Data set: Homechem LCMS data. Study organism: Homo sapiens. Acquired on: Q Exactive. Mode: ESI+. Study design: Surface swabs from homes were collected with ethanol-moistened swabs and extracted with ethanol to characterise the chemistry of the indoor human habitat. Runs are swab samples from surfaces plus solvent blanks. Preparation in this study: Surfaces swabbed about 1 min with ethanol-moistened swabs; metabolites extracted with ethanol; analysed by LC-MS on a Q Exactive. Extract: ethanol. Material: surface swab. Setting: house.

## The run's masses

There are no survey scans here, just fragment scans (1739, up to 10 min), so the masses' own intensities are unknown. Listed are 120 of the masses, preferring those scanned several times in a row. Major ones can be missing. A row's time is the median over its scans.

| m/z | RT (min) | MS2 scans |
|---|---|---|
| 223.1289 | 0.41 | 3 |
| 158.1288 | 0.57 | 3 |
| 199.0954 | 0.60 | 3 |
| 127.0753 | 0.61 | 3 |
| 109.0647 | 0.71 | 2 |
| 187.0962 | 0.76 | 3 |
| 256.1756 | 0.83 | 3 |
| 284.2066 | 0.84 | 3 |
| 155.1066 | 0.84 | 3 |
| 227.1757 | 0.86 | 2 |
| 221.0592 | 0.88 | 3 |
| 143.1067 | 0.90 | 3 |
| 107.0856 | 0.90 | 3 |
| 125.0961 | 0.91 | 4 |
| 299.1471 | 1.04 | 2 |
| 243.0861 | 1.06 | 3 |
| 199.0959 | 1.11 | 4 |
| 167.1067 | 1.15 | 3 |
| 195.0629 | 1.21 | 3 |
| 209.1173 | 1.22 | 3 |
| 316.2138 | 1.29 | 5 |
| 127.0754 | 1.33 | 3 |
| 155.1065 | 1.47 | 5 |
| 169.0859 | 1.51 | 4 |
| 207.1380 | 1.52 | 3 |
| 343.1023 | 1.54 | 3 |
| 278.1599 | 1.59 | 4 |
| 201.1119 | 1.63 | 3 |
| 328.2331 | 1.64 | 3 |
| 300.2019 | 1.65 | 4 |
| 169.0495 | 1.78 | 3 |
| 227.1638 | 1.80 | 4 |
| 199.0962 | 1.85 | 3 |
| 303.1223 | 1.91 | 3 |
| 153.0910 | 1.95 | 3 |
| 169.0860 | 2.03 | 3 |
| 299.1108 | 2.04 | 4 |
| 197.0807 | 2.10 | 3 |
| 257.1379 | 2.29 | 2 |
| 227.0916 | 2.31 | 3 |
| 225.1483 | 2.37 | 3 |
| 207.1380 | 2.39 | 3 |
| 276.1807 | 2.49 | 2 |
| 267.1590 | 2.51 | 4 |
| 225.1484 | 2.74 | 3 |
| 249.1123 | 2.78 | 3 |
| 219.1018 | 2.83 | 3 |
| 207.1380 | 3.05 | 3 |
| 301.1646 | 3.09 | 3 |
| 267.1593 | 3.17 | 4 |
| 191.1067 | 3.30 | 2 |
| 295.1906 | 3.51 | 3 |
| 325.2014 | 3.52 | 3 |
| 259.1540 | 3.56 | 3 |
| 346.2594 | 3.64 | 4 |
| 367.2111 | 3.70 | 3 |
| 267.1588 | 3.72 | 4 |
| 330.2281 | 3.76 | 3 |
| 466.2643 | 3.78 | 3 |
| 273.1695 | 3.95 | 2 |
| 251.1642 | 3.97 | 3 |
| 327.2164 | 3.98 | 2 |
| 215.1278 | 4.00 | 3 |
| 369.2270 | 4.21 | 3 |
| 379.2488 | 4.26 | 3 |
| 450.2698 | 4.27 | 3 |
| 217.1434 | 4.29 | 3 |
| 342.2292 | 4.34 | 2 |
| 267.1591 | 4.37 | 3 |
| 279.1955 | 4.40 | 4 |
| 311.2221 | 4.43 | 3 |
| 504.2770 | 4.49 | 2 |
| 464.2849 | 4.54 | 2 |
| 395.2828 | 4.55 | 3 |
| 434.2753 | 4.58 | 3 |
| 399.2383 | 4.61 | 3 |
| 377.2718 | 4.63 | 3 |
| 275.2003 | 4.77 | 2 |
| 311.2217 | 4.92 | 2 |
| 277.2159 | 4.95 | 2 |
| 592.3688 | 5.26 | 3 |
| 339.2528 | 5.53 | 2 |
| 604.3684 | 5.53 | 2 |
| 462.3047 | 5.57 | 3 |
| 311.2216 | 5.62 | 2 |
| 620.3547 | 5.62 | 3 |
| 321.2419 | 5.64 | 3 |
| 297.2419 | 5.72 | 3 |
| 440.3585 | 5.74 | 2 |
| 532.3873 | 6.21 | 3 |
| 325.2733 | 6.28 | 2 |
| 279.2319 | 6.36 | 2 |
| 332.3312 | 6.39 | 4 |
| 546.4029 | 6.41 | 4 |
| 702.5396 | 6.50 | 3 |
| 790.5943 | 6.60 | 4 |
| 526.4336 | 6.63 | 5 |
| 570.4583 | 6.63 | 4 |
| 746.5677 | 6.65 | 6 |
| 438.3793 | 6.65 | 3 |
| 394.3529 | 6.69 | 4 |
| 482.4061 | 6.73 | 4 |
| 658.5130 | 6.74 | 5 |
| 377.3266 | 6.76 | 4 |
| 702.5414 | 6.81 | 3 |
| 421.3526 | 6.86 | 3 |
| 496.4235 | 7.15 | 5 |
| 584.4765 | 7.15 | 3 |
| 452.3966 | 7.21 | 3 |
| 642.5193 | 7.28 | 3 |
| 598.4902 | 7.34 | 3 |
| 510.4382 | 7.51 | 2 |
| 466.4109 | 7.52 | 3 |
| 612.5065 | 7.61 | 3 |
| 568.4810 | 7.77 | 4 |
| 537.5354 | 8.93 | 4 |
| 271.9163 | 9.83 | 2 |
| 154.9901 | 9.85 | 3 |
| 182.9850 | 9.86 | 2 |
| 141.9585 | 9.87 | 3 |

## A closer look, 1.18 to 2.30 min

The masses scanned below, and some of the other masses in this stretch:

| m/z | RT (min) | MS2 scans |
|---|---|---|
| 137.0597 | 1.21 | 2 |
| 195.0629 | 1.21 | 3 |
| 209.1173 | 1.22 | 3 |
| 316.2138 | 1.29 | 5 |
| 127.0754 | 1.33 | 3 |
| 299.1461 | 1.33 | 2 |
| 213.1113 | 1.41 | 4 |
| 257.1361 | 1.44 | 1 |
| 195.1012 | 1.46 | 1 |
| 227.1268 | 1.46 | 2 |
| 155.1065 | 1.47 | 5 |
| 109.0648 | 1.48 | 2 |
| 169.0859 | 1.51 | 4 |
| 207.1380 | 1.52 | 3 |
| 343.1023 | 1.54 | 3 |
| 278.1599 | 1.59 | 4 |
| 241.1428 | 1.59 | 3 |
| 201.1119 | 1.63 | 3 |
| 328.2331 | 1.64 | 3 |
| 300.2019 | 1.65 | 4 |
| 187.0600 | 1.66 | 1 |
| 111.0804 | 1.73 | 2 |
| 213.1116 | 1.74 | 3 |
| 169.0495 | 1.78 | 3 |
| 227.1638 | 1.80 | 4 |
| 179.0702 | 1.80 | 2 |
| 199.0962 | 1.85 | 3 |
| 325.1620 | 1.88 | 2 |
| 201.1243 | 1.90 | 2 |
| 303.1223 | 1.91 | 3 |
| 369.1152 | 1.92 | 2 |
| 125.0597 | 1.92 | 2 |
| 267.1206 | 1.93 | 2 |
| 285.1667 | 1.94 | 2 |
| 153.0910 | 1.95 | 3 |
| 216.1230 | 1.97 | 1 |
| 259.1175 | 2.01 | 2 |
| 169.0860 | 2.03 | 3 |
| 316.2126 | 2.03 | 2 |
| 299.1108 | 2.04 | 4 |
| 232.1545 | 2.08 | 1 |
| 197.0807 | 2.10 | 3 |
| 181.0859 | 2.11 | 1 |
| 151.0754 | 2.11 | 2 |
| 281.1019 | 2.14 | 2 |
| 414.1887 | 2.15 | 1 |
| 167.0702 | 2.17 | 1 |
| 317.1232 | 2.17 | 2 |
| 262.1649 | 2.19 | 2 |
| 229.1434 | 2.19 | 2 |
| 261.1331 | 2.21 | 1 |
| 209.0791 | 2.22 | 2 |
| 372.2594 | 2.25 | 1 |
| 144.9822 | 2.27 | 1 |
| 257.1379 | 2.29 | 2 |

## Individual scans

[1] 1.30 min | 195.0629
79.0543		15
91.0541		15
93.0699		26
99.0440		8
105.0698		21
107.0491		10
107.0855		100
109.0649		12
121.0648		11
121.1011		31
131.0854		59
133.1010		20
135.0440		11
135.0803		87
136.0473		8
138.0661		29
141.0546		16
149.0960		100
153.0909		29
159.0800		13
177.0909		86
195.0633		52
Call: Best ion formula, uncertain: C8H12NaO4+.

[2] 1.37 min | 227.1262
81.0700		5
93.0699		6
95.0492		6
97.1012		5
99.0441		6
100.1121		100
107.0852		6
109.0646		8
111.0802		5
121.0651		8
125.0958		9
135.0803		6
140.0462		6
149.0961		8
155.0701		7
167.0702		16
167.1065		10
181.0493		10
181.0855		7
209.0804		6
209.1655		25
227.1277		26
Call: Low-mass fragments fit 149.0961 C10H13O+, 121.0651 C8H9O+, 107.0852 C8H11+, 95.0492 C6H7O+, 93.0699 C7H9+. No confident formula. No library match.

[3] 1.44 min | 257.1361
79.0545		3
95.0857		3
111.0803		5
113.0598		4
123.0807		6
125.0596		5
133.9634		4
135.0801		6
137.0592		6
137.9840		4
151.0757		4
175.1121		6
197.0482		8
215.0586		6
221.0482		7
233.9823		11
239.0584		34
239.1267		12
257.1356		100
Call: Neutral losses: H2O to 239.1267. Best ion formula, uncertain: C11H22NaO5+. A better scan would help confirm this.

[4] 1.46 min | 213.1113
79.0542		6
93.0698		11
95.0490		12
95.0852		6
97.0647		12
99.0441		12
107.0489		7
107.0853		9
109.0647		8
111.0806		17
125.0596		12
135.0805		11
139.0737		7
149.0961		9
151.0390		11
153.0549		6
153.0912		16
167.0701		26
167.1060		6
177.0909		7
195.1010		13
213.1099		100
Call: Neutral losses: H2O to 195.1010, C2H6O to 167.0701, C2H4O2 to 153.0912, CH2O2 + H2O to 149.0961. Low-mass fragments fit 125.0596 C7H9O2+, 111.0806 C7H11O+, 99.0441 C5H7O2+, 97.0647 C6H9O+, 93.0698 C7H9+. No confident formula. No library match.

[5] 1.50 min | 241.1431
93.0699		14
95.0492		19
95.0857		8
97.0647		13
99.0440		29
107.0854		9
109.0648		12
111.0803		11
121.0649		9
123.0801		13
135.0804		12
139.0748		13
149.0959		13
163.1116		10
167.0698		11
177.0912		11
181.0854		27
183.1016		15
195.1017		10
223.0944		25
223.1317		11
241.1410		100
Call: Neutral losses: H2O to 223.1317, C2H6O to 195.1017, C6H10O4 to 95.0857. Low-mass fragments fit 109.0648 C7H9O+, 99.0440 C5H7O2+, 97.0647 C6H9O+, 95.0492 C6H7O+, 93.0699 C7H9+. No confident formula. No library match.

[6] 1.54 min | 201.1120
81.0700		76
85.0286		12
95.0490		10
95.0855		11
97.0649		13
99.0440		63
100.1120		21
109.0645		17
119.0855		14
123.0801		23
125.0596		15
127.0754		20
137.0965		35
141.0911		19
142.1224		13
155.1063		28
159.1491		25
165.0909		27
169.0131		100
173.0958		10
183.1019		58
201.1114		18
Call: Neutral losses: H2O to 183.1019, 2 H2O to 165.0909, CH2O2 to 155.1063, CH2O2 + H2O to 137.0965. Ion formula C10H17O4+; adduct and structure open.

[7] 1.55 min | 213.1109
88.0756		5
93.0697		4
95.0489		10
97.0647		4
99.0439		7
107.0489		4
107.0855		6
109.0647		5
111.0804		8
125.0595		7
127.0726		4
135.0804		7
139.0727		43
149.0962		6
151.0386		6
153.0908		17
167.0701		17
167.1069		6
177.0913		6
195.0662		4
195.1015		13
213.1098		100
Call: Neutral losses: C2H6O to 167.0701, C2H4O2 to 153.0908. Low-mass fragments fit 149.0962 C10H13O+, 111.0804 C7H11O+, 109.0647 C7H9O+, 107.0855 C8H11+, 99.0439 C5H7O2+. No confident formula. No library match.

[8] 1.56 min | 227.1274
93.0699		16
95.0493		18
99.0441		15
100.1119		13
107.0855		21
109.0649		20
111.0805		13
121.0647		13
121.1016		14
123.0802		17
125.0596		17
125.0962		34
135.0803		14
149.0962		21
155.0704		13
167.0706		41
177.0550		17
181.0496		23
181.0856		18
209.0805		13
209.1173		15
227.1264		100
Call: Neutral losses: H2O to 209.1173, C2H6O to 181.0856. Likely formula C12H18O4 ([M+H]+, ion C12H19O4+). A better scan would help confirm this.
Candidates for C12H18O4 [M+H]+, with the chance of each: [(2E,6E)-8-acetyloxyocta-2,6-dienyl] acetate, CC(=O)OCC=CCCC=CCOC(C)=O: 0.07; not listed: 0.93

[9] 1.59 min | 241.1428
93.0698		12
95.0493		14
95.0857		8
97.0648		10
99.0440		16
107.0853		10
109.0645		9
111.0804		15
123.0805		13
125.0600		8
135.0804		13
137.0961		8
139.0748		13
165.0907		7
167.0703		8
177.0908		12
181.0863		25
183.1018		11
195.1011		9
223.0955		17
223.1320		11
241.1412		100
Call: Neutral losses: H2O to 223.1320, C2H6O to 195.1011, C6H10O4 to 95.0857. Low-mass fragments fit 123.0805 C8H11O+, 111.0804 C7H11O+, 99.0440 C5H7O2+, 95.0493 C6H7O+, 93.0698 C7H9+. No confident formula. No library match.

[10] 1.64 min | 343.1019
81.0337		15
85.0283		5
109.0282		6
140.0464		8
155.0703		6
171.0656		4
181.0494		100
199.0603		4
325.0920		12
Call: Neutral losses: H2O to 325.0920, C6H10O5 to 181.0494. [M+H-H2O]+ of C15H20O10; a weak lead is COc1cc(C(=O)OCC2OC(O)C(O)C(O)C2O)cc(OC)c1O or something close to it. Class: Tannins.

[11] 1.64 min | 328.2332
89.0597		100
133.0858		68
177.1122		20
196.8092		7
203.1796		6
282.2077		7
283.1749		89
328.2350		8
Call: Neutral losses: C2H7N to 283.1749. Tentatively CCOCCOCCOCCOCCOCCOCCO (C14H30O7, [M+NH4]+).
Candidates for C14H30O7 [M+NH4]+, with the chance of each: CCOCCOCCOCCOCCOCCOCCO: 0.63; not listed: 0.37

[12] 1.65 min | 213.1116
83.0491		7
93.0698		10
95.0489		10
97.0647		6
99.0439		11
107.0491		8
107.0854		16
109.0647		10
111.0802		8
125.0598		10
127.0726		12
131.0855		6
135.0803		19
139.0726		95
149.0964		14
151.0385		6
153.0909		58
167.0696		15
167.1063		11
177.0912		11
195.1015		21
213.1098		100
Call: Neutral losses: H2O to 195.1015, C2H6O to 167.0696, C2H4O2 to 153.0909, CH2O2 + H2O to 149.0964. Low-mass fragments fit 149.0964 C10H13O+, 125.0598 C7H9O2+, 109.0647 C7H9O+, 107.0854 C8H11+, 99.0439 C5H7O2+. No confident formula. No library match.

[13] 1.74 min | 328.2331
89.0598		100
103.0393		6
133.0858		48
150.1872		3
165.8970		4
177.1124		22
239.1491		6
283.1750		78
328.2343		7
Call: Neutral losses: C2H7N to 283.1750. Tentatively CCOCCOCCOCCOCCOCCOCCO (C14H30O7, [M+NH4]+). Class: Organooxygen compounds.
Candidates for C14H30O7 [M+NH4]+, with the chance of each: CCOCCOCCOCCOCCOCCOCCO: 0.63; not listed: 0.37

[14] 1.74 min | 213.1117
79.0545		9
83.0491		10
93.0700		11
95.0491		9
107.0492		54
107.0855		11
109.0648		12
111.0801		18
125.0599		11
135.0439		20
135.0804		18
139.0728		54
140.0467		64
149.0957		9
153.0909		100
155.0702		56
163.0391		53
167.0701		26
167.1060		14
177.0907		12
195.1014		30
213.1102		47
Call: Neutral losses: H2O to 195.1014, CH2O2 to 167.1060, C2H6O to 167.0701, C2H4O2 to 153.0909. Ion formula C11H17O4+; adduct and structure open. A better scan would help confirm this.

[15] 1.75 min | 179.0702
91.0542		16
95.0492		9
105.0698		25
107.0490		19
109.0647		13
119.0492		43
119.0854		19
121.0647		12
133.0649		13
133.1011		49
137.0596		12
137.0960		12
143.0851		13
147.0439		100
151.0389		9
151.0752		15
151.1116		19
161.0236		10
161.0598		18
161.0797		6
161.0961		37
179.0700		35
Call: Neutral losses: H2O to 161.0598, CH4O to 147.0439, C2H4O2 to 119.0492, C2H2O3 to 105.0698. [M+H]+ of C10H10O3; a weak lead is Methyl 4-hydroxycinnamate, COC(=O)C=Cc1ccc(O)cc1 or something close to it.
Candidates for C10H10O3 [M+H]+, with the chance of each: Methyl 4-hydroxycinnamate, COC(=O)C=Cc1ccc(O)cc1: 0.33; Coniferyl aldehyde, COc1cc(C=CC=O)ccc1O: 0.07; not listed: 0.60

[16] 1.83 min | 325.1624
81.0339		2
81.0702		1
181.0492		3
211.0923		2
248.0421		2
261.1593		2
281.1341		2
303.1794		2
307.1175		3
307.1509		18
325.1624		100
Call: Neutral losses: H2O to 307.1509. Likely formula C15H26O6 ([M+Na]+, ion C15H26NaO6+).

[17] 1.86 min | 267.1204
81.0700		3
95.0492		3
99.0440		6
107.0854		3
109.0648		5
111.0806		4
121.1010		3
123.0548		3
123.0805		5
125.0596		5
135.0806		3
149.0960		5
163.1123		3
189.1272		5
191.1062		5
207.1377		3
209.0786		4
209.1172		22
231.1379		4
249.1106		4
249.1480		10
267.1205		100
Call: Neutral losses: H2O to 249.1106. Likely formula C12H20O5 ([M+Na]+, ion C12H20NaO5+).

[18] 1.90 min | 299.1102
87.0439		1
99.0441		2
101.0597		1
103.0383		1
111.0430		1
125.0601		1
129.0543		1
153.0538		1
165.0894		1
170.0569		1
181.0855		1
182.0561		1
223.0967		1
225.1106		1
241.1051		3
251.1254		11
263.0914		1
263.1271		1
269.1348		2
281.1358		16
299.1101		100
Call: Best ion formula, uncertain: C12H20NaO7+. This spectrum alone may not be enough to confirm it.

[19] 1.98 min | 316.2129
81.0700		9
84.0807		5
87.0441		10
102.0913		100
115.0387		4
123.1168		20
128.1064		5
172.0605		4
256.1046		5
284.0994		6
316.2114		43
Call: Likely formula C16H29NO5 ([M+H]+, ion C16H30NO5+). Class: Fatty Acyls.
Candidates for C16H29NO5 [M+H]+, with the chance of each: COC(=O)CCC(=O)OCCN1C(C)(C)CC(O)CC1(C)C: 0.11; CC1(C)CC(OC(=O)CCCC(=O)O)CC(C)(C)N1CCO (in silico): 0.03; COC(=O)CCC(=O)OC1CC(C)(C)N(CCO)C(C)(C)C1 (in silico): 0.03; not listed: 0.83

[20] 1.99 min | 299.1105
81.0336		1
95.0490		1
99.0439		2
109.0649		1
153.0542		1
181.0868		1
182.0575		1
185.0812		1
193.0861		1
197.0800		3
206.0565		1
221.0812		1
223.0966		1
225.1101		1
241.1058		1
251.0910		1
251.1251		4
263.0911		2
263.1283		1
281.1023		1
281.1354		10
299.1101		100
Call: Low-mass fragments fit 109.0649 C7H9O+, 99.0439 C5H7O2+, 95.0490 C6H7O+, 81.0336 C5H5O+. No confident formula. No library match.

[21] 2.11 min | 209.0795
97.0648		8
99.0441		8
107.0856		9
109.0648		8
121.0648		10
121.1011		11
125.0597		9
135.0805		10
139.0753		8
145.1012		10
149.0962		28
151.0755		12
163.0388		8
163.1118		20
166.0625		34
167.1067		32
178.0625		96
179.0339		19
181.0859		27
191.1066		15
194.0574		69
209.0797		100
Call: Best ion formula, uncertain: C11H13O4+.

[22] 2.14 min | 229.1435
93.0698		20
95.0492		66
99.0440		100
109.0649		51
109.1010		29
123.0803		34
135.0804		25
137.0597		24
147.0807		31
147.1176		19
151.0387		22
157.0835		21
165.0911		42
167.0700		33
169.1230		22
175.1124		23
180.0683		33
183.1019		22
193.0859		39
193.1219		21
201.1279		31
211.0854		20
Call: Neutral losses: 2 H2O to 193.1219, C2H6O to 183.1019, 3 H2O to 175.1124, C2H4O2 to 169.1230. Likely formula C12H20O4 ([M+H]+, ion C12H21O4+).

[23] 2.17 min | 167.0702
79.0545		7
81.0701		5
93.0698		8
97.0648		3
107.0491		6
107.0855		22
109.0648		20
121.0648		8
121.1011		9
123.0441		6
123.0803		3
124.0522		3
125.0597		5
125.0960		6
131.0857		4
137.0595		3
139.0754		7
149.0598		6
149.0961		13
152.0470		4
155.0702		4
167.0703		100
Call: Neutral losses: H2O to 149.0598, CO to 139.0754, CH2O2 to 121.0648, C2H2O3 to 93.0698. Likely formula C9H10O3 ([M+H]+, ion C9H11O3+).

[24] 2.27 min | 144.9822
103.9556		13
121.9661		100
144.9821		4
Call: Likely inorganic or metal-containing ion. A better scan would help confirm this.

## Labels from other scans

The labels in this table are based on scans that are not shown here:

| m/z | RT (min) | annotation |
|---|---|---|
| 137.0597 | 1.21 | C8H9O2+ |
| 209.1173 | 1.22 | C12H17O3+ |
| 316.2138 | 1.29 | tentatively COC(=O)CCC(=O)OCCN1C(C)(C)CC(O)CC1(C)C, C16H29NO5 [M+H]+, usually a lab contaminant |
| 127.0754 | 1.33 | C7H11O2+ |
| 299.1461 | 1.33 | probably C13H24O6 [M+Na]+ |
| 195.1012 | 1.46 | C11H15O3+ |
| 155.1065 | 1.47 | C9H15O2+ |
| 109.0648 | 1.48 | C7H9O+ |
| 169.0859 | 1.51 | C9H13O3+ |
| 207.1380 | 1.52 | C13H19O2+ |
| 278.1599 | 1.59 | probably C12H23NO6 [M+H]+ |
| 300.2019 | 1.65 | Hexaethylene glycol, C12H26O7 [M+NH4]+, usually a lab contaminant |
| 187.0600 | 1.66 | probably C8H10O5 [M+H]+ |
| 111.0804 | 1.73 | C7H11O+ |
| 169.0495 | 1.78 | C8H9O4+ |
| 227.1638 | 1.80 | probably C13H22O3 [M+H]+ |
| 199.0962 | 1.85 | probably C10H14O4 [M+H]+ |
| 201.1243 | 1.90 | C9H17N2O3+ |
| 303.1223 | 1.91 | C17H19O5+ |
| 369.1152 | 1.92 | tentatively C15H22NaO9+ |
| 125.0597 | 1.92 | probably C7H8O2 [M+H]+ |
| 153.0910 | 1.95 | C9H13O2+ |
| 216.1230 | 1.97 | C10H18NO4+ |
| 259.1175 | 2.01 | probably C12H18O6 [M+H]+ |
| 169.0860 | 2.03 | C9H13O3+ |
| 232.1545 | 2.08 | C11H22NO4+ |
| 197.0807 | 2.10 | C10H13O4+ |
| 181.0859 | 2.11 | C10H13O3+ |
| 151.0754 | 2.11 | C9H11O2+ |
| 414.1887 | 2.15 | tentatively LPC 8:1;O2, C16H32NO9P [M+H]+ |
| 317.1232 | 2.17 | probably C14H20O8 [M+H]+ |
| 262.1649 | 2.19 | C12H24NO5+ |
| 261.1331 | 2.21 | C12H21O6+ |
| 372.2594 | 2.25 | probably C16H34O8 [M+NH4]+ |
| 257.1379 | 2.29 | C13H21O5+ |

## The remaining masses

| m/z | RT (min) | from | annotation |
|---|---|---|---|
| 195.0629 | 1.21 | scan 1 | tentatively C8H12NaO4+ |
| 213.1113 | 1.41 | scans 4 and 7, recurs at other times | unknown (perhaps background, or a peak's tail) |
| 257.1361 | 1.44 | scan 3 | tentatively C11H22NaO5+ |
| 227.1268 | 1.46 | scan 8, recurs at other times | probably C12H18O4 [M+H]+ (perhaps background, or a peak's tail) |
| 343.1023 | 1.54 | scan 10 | tentatively COc1cc(C(=O)OCC2OC(O)C(O)C(O)C2O)cc(OC)c1O or an isomer, C15H20O10 [M+H-H2O]+ |
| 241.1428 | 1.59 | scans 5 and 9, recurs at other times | unknown (perhaps background, or a peak's tail) |
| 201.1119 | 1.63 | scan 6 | C10H17O4+ |
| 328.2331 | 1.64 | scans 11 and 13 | tentatively CCOCCOCCOCCOCCOCCOCCO, C14H30O7 [M+NH4]+, usually a lab contaminant |
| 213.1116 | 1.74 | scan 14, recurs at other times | probably C11H17O4+ (perhaps background, or a peak's tail) |
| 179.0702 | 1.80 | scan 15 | tentatively Methyl 4-hydroxycinnamate or an isomer, C10H10O3 [M+H]+ |
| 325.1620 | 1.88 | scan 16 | probably C15H26O6 [M+Na]+ |
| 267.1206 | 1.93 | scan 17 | probably C12H20O5 [M+Na]+ |
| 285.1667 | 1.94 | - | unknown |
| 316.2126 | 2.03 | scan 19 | probably C16H29NO5 [M+H]+ |
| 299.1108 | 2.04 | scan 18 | tentatively C12H20NaO7+ |
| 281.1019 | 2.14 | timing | probably [M+H-2H2O]+ of the molecule that gives 317.1232 (C14H20O8) |
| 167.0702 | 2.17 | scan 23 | probably C9H10O3 [M+H]+ |
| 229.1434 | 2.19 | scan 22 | probably C12H20O4 [M+H]+ |
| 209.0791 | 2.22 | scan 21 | tentatively C11H13O4+ |
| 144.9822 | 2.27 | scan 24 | probably an inorganic or metal-containing ion |

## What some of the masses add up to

- At 2.17 min, 2 masses probably come from one molecule, C14H20O8: 317.1232 [M+H]+ and 281.1019 [M+H-2H2O]+.